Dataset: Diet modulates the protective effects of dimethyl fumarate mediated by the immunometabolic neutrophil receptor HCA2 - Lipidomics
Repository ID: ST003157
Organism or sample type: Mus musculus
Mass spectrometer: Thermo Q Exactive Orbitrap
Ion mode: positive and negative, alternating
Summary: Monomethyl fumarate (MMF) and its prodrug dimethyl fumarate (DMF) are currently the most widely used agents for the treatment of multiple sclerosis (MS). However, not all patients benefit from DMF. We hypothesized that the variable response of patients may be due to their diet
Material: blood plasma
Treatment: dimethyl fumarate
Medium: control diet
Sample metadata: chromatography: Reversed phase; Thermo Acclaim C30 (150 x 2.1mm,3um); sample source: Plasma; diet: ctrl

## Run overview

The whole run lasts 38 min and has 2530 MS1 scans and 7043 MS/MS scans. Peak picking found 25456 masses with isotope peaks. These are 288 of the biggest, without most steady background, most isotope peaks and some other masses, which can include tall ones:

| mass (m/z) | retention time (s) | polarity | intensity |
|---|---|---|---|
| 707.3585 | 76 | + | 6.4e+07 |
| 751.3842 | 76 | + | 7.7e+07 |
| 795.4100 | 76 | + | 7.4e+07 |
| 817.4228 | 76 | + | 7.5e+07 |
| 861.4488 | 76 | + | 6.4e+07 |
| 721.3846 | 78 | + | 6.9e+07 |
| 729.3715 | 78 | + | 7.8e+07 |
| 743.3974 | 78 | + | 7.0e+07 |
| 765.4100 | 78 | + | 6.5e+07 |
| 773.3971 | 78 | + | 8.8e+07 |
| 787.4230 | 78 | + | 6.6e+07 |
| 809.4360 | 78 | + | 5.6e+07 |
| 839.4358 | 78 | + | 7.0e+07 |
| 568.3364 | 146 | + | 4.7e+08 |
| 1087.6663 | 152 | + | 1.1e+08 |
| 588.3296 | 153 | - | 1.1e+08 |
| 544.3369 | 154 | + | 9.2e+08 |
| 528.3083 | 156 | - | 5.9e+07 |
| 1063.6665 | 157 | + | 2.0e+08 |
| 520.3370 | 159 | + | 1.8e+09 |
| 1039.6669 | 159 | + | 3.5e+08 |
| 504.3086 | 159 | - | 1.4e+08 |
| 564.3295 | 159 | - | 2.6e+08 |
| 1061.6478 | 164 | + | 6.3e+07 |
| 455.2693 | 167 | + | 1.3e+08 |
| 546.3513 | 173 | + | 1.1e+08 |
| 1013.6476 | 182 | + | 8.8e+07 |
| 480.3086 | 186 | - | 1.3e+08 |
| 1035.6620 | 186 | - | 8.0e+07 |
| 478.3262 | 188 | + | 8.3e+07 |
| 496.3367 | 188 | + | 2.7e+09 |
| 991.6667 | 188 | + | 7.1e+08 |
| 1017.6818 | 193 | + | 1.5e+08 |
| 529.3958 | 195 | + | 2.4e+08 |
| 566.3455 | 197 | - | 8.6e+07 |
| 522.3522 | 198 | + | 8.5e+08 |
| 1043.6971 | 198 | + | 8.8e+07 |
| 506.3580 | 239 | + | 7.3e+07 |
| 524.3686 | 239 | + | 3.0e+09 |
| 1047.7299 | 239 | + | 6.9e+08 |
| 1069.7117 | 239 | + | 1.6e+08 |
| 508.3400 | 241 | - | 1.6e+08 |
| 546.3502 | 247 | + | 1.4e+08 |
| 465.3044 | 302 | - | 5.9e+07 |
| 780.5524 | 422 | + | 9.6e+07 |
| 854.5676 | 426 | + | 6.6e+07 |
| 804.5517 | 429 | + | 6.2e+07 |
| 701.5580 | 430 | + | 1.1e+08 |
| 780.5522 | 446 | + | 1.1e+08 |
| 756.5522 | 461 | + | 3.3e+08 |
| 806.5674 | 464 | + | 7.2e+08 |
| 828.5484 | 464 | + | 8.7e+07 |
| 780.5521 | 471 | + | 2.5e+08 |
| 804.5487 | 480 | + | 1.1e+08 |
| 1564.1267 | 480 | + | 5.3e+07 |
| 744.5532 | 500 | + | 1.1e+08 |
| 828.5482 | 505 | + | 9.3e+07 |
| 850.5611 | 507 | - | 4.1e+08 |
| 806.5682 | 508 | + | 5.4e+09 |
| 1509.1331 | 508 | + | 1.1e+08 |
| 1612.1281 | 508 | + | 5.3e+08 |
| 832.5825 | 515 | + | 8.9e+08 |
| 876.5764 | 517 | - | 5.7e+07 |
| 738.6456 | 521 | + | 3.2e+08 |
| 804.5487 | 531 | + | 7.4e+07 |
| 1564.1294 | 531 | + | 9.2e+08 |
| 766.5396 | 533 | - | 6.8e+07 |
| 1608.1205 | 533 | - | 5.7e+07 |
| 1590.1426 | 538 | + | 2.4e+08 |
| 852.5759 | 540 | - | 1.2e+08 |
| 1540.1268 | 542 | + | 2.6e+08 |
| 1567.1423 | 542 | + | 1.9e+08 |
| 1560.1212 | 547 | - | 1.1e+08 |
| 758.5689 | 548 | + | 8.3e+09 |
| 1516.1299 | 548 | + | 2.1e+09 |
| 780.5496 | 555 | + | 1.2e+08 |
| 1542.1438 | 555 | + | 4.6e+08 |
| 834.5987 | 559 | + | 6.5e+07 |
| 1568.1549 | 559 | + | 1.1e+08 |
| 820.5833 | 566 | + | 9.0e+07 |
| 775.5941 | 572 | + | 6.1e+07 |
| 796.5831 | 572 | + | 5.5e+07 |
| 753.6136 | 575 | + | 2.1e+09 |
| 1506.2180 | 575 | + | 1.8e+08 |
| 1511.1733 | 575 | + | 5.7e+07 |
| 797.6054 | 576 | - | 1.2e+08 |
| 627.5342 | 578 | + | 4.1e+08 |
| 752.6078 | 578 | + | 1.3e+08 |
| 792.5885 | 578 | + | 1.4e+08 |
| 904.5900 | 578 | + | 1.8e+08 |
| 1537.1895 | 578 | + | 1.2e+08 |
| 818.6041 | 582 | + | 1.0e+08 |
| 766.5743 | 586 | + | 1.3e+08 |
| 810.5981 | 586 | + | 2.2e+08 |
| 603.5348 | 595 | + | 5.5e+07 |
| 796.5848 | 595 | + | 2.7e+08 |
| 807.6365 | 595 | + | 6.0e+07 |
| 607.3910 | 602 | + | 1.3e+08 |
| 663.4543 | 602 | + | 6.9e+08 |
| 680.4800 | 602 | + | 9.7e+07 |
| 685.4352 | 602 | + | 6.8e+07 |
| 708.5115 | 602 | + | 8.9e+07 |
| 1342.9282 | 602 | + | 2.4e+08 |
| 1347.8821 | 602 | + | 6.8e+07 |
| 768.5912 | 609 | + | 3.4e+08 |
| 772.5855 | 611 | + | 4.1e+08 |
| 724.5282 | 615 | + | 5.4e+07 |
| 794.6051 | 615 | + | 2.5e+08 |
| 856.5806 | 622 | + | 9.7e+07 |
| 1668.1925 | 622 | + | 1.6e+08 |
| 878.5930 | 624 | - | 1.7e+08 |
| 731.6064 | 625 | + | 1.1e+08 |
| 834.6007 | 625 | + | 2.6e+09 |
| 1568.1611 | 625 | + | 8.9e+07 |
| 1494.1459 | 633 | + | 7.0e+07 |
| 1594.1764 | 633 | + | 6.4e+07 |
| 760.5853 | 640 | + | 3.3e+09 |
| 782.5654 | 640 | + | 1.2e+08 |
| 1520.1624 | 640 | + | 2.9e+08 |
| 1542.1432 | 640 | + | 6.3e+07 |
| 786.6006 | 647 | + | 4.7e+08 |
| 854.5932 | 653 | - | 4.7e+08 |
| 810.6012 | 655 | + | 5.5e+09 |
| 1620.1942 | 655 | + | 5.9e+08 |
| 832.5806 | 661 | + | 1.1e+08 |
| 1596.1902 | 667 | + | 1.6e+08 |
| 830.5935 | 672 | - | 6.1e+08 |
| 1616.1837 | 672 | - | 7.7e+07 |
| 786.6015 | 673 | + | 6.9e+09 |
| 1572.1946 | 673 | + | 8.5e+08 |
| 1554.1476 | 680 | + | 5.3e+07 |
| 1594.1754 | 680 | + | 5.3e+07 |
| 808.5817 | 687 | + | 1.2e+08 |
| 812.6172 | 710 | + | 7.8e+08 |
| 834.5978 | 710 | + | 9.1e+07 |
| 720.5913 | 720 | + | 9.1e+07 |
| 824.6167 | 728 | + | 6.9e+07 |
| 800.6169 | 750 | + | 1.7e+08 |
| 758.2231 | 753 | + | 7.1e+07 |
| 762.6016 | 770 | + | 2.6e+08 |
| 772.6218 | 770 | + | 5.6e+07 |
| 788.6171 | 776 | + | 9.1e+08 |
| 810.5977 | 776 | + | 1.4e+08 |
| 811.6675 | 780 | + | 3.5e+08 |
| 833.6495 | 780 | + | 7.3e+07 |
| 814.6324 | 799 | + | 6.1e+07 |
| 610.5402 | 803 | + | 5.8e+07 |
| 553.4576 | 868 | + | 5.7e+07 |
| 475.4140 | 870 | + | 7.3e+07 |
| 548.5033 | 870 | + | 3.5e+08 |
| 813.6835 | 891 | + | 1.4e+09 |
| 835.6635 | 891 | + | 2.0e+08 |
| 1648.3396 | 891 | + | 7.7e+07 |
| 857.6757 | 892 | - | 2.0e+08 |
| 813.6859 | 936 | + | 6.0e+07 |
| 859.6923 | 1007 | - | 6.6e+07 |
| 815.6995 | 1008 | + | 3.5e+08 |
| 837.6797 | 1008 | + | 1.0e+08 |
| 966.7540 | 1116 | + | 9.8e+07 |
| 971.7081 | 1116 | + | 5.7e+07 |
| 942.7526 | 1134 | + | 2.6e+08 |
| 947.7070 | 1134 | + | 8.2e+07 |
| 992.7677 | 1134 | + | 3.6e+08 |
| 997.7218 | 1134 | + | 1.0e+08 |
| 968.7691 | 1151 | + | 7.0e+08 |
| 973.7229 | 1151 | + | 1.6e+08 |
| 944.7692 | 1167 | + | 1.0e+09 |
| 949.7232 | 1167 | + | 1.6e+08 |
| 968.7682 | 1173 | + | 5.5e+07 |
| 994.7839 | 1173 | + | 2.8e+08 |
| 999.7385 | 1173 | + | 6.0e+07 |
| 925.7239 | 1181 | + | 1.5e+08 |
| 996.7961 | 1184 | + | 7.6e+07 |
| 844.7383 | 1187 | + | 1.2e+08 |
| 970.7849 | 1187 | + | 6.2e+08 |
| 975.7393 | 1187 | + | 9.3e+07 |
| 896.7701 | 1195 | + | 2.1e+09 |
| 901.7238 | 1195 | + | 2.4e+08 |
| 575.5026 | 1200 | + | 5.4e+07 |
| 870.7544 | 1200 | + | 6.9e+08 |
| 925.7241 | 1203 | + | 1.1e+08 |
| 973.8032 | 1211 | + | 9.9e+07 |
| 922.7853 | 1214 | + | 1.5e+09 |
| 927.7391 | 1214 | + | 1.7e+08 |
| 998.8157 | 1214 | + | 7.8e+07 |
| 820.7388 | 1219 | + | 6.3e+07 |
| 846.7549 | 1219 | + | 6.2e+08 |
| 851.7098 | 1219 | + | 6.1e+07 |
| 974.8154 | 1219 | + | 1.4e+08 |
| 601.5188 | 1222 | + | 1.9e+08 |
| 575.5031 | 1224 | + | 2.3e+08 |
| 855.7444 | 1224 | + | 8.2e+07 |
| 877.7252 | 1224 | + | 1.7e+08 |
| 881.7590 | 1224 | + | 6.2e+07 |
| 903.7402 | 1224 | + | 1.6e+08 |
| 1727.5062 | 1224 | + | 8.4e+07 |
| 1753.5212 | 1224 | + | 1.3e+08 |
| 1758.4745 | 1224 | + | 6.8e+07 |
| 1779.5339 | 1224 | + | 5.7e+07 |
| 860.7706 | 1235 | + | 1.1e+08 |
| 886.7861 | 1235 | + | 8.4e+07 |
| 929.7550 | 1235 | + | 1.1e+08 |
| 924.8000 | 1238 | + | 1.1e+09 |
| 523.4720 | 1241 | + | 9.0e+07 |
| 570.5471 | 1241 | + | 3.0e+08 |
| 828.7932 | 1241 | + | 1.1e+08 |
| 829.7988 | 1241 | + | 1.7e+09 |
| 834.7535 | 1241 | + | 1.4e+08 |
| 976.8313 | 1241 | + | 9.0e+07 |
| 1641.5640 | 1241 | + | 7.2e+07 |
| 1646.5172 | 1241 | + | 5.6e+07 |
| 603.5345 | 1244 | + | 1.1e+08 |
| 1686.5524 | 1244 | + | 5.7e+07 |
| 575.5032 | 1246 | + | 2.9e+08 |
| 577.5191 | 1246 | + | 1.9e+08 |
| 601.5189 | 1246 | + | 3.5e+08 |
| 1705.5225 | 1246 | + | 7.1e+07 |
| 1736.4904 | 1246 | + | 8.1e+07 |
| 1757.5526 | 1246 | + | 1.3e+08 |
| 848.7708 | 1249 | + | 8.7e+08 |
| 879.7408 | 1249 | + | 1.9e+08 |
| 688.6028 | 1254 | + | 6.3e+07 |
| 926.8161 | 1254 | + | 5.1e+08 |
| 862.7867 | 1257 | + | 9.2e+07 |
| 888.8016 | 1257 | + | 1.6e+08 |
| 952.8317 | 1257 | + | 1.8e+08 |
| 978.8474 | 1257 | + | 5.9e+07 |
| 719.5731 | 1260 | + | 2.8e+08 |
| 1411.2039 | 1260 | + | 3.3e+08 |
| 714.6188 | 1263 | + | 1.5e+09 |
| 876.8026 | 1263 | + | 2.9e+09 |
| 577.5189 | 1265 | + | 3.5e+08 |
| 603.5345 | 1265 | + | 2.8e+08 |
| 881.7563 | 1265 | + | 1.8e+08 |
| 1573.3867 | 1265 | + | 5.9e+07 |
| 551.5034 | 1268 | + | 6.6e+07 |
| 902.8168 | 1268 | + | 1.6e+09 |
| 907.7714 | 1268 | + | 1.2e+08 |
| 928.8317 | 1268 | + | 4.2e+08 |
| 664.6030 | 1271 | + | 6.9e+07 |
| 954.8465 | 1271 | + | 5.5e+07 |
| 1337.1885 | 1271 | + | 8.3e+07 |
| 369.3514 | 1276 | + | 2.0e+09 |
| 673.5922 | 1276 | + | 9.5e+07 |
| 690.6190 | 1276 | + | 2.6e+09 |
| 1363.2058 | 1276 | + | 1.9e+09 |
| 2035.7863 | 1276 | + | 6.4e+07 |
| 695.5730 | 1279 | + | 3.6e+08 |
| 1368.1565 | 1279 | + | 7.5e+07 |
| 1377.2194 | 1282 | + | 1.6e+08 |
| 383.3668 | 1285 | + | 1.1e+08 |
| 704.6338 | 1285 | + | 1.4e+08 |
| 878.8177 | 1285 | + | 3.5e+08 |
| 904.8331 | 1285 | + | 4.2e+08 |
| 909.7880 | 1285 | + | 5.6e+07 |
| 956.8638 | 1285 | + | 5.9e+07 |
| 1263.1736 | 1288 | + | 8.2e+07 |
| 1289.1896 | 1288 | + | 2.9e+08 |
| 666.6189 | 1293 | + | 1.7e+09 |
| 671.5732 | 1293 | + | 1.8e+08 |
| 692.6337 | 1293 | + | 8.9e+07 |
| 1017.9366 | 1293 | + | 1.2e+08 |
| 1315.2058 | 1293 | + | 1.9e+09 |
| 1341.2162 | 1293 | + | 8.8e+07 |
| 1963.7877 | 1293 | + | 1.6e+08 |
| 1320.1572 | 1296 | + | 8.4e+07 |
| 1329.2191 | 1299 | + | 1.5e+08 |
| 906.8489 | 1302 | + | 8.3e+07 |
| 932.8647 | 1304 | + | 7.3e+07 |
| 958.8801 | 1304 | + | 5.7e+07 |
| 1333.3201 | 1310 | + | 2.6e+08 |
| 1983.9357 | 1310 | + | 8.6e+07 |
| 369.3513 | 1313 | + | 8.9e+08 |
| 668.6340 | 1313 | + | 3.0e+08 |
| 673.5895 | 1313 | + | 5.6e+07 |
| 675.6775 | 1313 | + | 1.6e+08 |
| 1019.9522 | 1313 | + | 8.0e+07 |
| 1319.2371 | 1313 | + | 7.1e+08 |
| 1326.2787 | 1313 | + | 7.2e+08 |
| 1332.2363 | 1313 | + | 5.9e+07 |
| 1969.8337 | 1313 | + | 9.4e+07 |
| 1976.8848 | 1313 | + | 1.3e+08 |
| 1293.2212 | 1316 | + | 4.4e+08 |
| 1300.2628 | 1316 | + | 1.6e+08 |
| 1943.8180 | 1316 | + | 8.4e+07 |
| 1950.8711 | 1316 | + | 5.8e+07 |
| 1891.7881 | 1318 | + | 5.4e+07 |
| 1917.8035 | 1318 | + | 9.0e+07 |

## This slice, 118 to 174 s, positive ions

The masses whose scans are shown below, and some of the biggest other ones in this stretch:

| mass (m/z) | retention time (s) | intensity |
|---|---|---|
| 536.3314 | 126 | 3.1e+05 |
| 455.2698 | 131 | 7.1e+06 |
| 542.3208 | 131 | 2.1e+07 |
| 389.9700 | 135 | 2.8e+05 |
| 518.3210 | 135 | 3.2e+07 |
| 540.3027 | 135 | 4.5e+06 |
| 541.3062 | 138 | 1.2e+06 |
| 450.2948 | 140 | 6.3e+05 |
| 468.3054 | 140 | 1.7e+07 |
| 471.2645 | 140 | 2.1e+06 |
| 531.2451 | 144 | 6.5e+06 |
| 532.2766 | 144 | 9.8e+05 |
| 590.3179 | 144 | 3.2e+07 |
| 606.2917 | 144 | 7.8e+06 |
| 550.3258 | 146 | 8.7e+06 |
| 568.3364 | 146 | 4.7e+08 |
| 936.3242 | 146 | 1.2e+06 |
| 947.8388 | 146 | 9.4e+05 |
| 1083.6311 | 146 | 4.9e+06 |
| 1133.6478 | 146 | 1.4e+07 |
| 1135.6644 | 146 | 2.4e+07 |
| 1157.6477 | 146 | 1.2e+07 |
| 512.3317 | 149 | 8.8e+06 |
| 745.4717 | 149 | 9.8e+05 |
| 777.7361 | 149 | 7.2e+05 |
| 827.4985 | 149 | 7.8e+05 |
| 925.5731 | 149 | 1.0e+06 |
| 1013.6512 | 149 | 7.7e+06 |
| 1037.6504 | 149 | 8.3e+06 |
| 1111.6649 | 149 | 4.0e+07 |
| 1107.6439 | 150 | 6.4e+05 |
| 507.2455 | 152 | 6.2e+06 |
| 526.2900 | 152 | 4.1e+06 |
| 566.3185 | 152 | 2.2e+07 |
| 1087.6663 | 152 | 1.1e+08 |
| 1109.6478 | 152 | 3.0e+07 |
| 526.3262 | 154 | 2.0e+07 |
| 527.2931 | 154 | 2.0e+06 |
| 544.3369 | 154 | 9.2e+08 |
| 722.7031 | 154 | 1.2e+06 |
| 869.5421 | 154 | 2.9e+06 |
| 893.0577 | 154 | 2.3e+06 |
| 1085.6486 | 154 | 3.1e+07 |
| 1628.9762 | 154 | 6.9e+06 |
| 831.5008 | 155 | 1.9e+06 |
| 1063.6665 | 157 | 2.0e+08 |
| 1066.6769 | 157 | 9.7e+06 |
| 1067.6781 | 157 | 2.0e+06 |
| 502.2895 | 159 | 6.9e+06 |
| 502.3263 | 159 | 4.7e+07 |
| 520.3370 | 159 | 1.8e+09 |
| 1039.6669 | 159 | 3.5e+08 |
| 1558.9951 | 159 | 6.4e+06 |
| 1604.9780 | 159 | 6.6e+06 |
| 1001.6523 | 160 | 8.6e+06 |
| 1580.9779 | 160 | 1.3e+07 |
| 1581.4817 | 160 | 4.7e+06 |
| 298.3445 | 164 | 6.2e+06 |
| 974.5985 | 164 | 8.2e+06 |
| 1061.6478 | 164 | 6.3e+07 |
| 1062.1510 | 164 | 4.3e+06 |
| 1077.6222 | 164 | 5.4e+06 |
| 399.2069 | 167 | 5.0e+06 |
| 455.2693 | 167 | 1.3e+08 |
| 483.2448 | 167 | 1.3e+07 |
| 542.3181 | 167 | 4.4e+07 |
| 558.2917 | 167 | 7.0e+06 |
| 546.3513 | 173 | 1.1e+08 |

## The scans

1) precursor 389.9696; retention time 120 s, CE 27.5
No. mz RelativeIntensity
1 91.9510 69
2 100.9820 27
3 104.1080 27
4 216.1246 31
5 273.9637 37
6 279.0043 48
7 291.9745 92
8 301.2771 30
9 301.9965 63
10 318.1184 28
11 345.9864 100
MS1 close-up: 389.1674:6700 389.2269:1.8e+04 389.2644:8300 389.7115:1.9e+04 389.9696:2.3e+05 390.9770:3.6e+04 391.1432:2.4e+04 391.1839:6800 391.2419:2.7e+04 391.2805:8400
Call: Reads as inorganic or metal-containing ion. Confidence 0.80.

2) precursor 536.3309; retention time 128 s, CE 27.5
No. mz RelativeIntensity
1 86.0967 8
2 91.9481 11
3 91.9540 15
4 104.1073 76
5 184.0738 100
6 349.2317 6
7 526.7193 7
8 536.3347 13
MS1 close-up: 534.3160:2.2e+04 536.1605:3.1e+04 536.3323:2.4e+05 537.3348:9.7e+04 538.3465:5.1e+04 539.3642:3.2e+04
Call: A weak lead: LPC 18:2;O, C26H50NO8P, [M+H]+. Confidence 0.93.
Peak formulas, by exact mass:
- 86.0967: C5H12N+
- 104.1073: C5H14NO+
- 184.0738: C5H15NO4P+
- 536.3347: C26H51NO8P+ (precursor)

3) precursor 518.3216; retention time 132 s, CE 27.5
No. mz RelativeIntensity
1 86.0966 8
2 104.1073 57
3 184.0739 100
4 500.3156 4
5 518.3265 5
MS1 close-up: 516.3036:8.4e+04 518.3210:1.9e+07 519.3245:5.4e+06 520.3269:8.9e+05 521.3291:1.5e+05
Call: Fragments are those of a lysophosphatidylcholine. Mass fits LPC 18:3, C26H48NO7P, as [M+H]+.
Peak formulas, by exact mass:
- 86.0966: C5H12N+
- 104.1073: C5H14NO+
- 184.0739: C5H15NO4P+
- 500.3156: C26H47NO6P+
- 518.3265: C26H49NO7P+ (precursor)

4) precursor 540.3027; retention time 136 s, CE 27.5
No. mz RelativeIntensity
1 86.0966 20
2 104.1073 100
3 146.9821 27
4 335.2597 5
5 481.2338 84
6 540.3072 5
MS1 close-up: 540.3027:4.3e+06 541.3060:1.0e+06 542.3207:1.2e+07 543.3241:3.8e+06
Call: Elutes with scan 3, and the two masses fit one molecule, C26H48NO7P, as [M+H]+ there and [M+Na]+ here. So this ion is probably C26H48NNaO7P+.
Peak formulas, by exact mass:
- 86.0966: C5H12N+
- 104.1073: C5H14NO+
- 146.9821: C2H5NaO4P+
- 335.2597: C21H35O3+
- 481.2338: C23H39NaO7P+
- 540.3072: C26H48NNaO7P+ (precursor)

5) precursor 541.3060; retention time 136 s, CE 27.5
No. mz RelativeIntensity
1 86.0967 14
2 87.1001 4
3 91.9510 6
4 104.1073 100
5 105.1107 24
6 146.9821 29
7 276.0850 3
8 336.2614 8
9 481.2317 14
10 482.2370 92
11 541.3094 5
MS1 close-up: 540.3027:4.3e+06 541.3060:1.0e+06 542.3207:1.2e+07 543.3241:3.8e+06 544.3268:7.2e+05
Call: A weak lead: LPC 18:3, C26H48NO7P, [M+Na]+. What was isolated is the M+1 isotope of that ion. Confidence 0.68.

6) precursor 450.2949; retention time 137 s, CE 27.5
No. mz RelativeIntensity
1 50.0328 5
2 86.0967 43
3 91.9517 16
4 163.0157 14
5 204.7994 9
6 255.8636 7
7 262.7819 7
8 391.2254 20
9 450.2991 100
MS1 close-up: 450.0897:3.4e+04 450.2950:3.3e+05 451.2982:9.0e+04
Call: Ion formula C22H45NO6P+; adduct and structure open. Confidence 0.95. Class: Glycerophospholipids. A better scan would help confirm this.
Peak formulas, by exact mass:
- 86.0967: C5H12N+
- 163.0157: C5H8O4P+
- 391.2254: C19H36O6P+
- 450.2991: C22H45NO6P+ (precursor)

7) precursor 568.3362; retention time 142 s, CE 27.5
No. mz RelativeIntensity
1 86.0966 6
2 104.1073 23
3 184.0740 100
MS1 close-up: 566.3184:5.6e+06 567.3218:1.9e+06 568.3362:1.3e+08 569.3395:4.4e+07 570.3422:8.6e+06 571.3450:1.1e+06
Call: A weak lead: LPC 22:6, C30H50NO7P, [M+H]+. Confidence 0.55.
Peak formulas, by exact mass:
- 86.0966: C5H12N+
- 104.1073: C5H14NO+
- 184.0740: C5H15NO4P+

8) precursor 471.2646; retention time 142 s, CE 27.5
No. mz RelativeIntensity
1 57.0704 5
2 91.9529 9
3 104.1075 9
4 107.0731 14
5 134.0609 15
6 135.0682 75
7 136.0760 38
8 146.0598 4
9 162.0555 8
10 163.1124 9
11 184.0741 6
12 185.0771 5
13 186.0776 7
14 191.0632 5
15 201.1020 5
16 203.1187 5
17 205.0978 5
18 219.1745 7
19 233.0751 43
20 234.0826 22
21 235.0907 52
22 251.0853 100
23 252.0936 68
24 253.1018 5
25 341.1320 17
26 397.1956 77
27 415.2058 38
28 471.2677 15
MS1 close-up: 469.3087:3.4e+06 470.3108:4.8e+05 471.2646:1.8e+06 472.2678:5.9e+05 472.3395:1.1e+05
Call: Precursor loses C4H8 to 415.2058. Small ions: 104.1075 C5H14NO+.

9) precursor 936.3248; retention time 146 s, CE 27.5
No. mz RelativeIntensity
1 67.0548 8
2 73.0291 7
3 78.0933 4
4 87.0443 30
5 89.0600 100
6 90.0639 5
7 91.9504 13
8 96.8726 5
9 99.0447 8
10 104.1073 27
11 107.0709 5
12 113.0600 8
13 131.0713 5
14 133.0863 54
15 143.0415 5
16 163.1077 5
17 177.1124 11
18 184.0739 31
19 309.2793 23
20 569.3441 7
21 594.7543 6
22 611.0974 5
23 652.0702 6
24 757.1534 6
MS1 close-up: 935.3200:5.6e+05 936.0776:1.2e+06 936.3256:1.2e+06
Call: Small ions: 131.0713 C6H11O3+, 107.0709 C4H11O3+, 104.1073 C5H14NO+, 89.0600 C4H9O2+, 87.0443 C4H7O2+, 73.0291 C3H5O2+, 67.0548 C5H7+. Often a marker: 104.1073 (choline), 89.0600 (polyethylene glycol unit); isomers are possible. The spectrum may be mixed.

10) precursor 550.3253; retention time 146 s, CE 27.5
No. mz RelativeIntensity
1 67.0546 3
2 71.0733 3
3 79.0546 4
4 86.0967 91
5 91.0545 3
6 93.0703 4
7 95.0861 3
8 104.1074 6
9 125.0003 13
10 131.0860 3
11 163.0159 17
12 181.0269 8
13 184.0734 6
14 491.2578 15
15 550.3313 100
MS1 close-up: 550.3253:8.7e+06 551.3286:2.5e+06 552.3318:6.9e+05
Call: Best ion formula, uncertain: C30H49NO6P+. Confidence 0.64. Class: Glycerophospholipids.
Chance of each structure for C30H49NO6P [M]+:
- CCC=CCC=CCC=CCC=CCC=CCC=CCCC(=O)OCC1COP(=O)(OCC[N+](C)(C)C)O1 (in silico): 9%
- other: 91%
Peak formulas, by exact mass:
- 86.0967: C5H12N+
- 93.0703: C7H9+
- 104.1074: C5H14NO+
- 125.0003: C2H6O4P+
- 163.0159: C5H8O4P+
- 181.0269: C5H10O5P+
- 184.0734: C5H15NO4P+
- 491.2578: C27H40O6P+
- 550.3313: C30H49NO6P+ (precursor)

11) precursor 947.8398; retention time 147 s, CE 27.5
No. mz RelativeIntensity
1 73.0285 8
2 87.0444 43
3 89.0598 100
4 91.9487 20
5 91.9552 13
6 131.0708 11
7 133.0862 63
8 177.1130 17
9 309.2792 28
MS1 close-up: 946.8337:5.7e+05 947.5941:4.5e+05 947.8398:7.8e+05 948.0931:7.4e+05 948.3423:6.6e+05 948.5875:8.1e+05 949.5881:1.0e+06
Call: Small ions: 89.0598 C4H9O2+, 87.0444 C4H7O2+, 73.0285 C3H5O2+. Often a marker: 89.0598 (polyethylene glycol unit); isomers are possible. The spectrum may be mixed.

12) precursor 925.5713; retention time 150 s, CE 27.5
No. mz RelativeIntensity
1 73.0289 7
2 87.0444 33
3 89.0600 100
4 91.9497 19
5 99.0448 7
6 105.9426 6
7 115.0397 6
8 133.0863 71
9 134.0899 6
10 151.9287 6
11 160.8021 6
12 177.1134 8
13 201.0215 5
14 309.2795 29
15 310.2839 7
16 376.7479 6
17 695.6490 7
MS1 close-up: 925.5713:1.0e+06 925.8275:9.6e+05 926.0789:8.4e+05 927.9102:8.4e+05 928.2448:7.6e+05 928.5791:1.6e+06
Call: Small ions: 115.0397 C5H7O3+, 89.0600 C4H9O2+, 87.0444 C4H7O2+, 73.0289 C3H5O2+. Often a marker: 89.0600 (polyethylene glycol unit); isomers are possible.

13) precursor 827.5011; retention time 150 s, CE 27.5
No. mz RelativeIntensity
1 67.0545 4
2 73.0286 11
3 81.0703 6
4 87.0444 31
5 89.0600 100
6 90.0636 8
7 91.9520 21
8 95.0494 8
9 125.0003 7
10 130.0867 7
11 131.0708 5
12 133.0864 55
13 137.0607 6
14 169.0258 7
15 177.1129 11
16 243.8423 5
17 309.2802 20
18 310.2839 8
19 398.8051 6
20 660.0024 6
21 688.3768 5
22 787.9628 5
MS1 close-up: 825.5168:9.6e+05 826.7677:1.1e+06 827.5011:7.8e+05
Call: Small ions: 89.0600 C4H9O2+, 87.0444 C4H7O2+, 81.0703 C6H9+, 73.0286 C3H5O2+. Often a marker: 89.0600 (polyethylene glycol unit); isomers are possible.

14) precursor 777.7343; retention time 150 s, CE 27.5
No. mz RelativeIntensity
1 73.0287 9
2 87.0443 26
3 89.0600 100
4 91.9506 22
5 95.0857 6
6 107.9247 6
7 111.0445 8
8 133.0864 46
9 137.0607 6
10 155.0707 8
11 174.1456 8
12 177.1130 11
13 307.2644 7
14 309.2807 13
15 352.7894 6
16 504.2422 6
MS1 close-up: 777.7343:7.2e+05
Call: Small ions: 95.0857 C7H11+, 89.0600 C4H9O2+, 87.0443 C4H7O2+, 73.0287 C3H5O2+. Often a marker: 89.0600 (polyethylene glycol unit); isomers are possible.

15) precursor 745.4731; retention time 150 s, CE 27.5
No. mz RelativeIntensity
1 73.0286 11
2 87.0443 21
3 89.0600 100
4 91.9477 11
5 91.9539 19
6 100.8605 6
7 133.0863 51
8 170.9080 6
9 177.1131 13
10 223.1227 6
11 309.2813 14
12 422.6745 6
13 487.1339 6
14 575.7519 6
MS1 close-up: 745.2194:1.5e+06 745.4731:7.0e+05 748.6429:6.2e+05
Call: Small ions: 89.0600 C4H9O2+, 87.0443 C4H7O2+, 73.0286 C3H5O2+. Often a marker: 89.0600 (polyethylene glycol unit); isomers are possible. Candidate ion formulas, none certain: C39H69O13+, score 0.27. The spectrum may be mixed.

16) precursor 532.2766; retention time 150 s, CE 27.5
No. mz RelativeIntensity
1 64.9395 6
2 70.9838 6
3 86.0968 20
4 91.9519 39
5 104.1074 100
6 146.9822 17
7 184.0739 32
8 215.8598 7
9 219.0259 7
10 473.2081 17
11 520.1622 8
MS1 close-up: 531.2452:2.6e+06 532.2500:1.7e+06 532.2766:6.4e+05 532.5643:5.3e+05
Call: Small ions: 104.1074 C5H14NO+, 86.0968 C5H12N+. Often a marker: 104.1074 (choline); isomers are possible. The spectrum may be mixed.

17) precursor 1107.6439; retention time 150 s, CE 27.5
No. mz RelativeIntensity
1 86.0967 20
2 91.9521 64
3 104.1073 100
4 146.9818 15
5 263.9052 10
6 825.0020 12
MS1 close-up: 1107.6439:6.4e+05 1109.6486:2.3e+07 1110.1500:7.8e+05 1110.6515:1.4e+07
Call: Small ions: 104.1073 C5H14NO+, 86.0967 C5H12N+. Often a marker: 104.1073 (choline), 86.0967 (leucine or isoleucine immonium); isomers are possible.

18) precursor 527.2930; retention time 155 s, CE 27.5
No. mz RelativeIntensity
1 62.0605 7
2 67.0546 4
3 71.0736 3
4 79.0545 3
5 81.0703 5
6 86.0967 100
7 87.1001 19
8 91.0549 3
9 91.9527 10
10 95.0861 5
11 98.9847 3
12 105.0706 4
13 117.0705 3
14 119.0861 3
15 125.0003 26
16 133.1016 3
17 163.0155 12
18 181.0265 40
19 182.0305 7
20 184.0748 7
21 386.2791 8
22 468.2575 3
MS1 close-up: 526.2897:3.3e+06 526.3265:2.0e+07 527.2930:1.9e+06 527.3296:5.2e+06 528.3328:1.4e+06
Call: Small ions: 86.0967 C5H12N+, 62.0605 C2H8NO+. The spectrum may be mixed.

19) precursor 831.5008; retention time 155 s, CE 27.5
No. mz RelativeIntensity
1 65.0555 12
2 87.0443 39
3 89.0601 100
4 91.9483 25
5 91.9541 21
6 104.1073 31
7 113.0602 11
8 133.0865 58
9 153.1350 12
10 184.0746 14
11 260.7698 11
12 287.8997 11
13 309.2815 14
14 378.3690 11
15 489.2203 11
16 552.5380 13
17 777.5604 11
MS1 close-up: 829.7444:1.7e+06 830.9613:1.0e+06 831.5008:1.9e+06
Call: Small ions: 104.1073 C5H14NO+, 89.0601 C4H9O2+, 87.0443 C4H7O2+. Often a marker: 104.1073 (choline), 89.0601 (polyethylene glycol unit); isomers are possible.

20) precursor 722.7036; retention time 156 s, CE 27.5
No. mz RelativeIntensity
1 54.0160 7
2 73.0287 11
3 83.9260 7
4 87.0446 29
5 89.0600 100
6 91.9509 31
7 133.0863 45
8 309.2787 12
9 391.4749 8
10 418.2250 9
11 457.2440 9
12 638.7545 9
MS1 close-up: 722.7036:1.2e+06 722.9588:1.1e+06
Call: Small ions: 89.0600 C4H9O2+, 87.0446 C4H7O2+, 73.0287 C3H5O2+. Often a marker: 89.0600 (polyethylene glycol unit); isomers are possible.

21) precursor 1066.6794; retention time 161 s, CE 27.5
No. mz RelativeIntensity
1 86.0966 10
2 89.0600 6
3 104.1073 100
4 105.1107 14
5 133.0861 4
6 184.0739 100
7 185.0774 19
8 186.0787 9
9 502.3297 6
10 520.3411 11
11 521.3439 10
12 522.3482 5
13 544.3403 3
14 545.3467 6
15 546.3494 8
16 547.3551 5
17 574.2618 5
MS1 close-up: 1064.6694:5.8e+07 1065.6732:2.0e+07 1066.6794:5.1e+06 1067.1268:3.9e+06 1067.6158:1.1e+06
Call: Small ions: 104.1073 C5H14NO+, 89.0600 C4H9O2+, 86.0966 C5H12N+. Often a marker: 104.1073 (choline); isomers are possible.

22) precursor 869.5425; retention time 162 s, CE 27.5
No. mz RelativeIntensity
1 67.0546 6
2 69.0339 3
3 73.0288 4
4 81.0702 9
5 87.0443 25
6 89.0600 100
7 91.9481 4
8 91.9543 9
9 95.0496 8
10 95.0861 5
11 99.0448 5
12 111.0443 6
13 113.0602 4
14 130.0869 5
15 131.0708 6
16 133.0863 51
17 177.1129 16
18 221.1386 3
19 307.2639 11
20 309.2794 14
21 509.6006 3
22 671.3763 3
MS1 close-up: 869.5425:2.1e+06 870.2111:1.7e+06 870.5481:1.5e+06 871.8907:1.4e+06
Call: Small ions: 95.0861 C7H11+, 89.0600 C4H9O2+, 87.0443 C4H7O2+, 81.0702 C6H9+, 67.0546 C5H7+. Often a marker: 89.0600 (polyethylene glycol unit); isomers are possible.

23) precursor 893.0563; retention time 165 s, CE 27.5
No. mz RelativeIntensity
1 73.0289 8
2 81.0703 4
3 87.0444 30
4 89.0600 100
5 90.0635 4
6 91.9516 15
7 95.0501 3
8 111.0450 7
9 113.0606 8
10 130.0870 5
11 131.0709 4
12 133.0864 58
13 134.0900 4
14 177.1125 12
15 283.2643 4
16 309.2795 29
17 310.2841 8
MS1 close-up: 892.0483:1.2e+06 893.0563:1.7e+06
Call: Small ions: 113.0606 C6H9O2+, 111.0450 C6H7O2+, 89.0600 C4H9O2+, 87.0444 C4H7O2+, 73.0289 C3H5O2+. Often a marker: 89.0600 (polyethylene glycol unit); isomers are possible.

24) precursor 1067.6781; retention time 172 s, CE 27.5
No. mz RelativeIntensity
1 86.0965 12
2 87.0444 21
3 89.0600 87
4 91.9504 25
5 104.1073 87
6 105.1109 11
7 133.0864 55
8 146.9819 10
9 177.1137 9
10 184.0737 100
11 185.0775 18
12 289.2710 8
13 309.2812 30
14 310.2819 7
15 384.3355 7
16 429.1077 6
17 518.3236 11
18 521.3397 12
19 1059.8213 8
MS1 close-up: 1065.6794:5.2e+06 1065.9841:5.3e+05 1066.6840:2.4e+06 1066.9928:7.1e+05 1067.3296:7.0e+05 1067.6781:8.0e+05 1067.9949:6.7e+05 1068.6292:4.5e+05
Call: Small ions: 104.1073 C5H14NO+, 89.0600 C4H9O2+, 87.0444 C4H7O2+, 86.0965 C5H12N+. Often a marker: 104.1073 (choline), 89.0600 (polyethylene glycol unit); isomers are possible. The spectrum may be mixed.

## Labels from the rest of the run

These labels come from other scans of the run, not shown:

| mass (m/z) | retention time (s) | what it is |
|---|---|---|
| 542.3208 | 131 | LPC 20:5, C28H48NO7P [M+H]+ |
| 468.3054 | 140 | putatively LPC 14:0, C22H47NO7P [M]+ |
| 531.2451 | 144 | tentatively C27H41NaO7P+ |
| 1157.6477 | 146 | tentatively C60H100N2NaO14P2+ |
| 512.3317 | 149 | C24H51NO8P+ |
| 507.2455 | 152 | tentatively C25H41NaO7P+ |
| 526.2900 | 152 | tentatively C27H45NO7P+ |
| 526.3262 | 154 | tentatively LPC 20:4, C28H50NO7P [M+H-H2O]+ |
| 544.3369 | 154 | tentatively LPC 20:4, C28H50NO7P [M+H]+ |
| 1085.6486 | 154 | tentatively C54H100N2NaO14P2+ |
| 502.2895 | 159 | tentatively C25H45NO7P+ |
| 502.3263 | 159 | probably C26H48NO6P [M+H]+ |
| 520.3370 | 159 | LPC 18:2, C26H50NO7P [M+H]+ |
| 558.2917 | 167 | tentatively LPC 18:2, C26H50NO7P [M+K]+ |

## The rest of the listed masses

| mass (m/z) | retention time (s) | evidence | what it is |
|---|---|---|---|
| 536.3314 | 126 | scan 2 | tentatively LPC 18:2;O, C26H50NO8P [M+H]+ |
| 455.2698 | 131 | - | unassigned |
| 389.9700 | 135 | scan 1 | probably an inorganic or metal-containing ion |
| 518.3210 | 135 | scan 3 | LPC 18:3, C26H48NO7P [M+H]+ |
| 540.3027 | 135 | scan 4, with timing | probably [M+Na]+ of the molecule that gives 518.3210 (LPC 18:3) |
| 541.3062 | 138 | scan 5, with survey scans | probably an isotope peak of 540.3027 |
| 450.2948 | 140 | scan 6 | probably C22H45NO6P+ |
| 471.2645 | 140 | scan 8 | unassigned |
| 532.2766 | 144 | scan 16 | unassigned |
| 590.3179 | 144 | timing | probably [M+Na]+ of the molecule that gives 568.3364 (tentatively LPC 22:6) |
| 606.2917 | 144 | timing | probably [M+K]+ of the molecule that gives 568.3364 (tentatively LPC 22:6) |
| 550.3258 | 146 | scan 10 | tentatively C30H49NO6P+ |
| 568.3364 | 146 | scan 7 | tentatively LPC 22:6, C30H50NO7P [M+H]+ |
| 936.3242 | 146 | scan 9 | unassigned |
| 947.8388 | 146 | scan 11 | unassigned |
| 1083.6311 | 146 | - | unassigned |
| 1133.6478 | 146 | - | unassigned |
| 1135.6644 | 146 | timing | probably [2M+H]+ of the molecule that gives 568.3364 (tentatively LPC 22:6) |
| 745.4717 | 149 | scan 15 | unassigned |
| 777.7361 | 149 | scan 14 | unassigned |
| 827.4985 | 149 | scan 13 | unassigned |
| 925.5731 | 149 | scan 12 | unassigned |
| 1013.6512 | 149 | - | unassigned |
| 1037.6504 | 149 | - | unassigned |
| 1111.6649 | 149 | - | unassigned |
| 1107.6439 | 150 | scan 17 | unassigned |
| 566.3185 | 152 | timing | probably [M+Na]+ of the molecule that gives 544.3369 (tentatively LPC 20:4) |
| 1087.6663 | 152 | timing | probably [2M+H]+ of the molecule that gives 544.3369 (tentatively LPC 20:4) |
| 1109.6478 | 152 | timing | probably [2M+Na]+ of the molecule that gives 544.3369 (tentatively LPC 20:4) |
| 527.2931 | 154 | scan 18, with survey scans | probably an isotope peak of 526.2900 |
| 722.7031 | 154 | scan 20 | unassigned |
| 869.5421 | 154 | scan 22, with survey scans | probably an isotope peak of 869.2069 |
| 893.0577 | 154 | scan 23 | unassigned |
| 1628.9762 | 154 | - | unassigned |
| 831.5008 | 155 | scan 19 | unassigned |
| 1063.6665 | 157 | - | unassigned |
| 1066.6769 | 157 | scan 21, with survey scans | probably an isotope peak of 1063.6665 |
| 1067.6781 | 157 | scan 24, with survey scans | probably an isotope peak of 1063.6665 |
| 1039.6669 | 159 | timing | probably [2M+H]+ of the molecule that gives 520.3370 (LPC 18:2) |
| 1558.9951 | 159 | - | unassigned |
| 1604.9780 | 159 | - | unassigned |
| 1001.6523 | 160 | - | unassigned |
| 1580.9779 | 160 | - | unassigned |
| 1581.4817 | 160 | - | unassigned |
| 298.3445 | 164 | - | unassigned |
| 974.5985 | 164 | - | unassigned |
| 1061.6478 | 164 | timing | probably [2M+Na]+ of the molecule that gives 558.2917 (tentatively LPC 18:2) |
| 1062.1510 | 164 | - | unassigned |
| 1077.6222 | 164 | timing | probably [2M+K]+ of the molecule that gives 558.2917 (tentatively LPC 18:2) |
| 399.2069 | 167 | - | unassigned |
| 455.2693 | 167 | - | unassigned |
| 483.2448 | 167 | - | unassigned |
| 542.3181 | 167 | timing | probably [M+Na]+ of the molecule that gives 558.2917 (tentatively LPC 18:2) |
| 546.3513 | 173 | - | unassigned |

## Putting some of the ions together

- At 135 s, 2 masses probably come from one molecule, LPC 18:3 (C26H48NO7P): 518.3210 [M+H]+ and 540.3027 [M+Na]+.
- At 146 s, 4 masses probably come from one molecule, tentatively LPC 22:6 (C30H50NO7P): 568.3364 [M+H]+, 590.3179 [M+Na]+, 606.2917 [M+K]+ and 1135.6644 [2M+H]+.
- At 154 s, 4 masses probably come from one molecule, tentatively LPC 20:4 (C28H50NO7P): 544.3369 [M+H]+, 566.3185 [M+Na]+, 1087.6663 [2M+H]+ and 1109.6478 [2M+Na]+.
- At 159 s, 2 masses probably come from one molecule, LPC 18:2 (C26H50NO7P): 520.3370 [M+H]+ and 1039.6669 [2M+H]+.
- At 167 s, 4 masses probably come from one molecule, tentatively LPC 18:2 (C26H50NO7P): 558.2917 [M+K]+, 542.3181 [M+Na]+, 1061.6478 [2M+Na]+ and 1077.6222 [2M+K]+.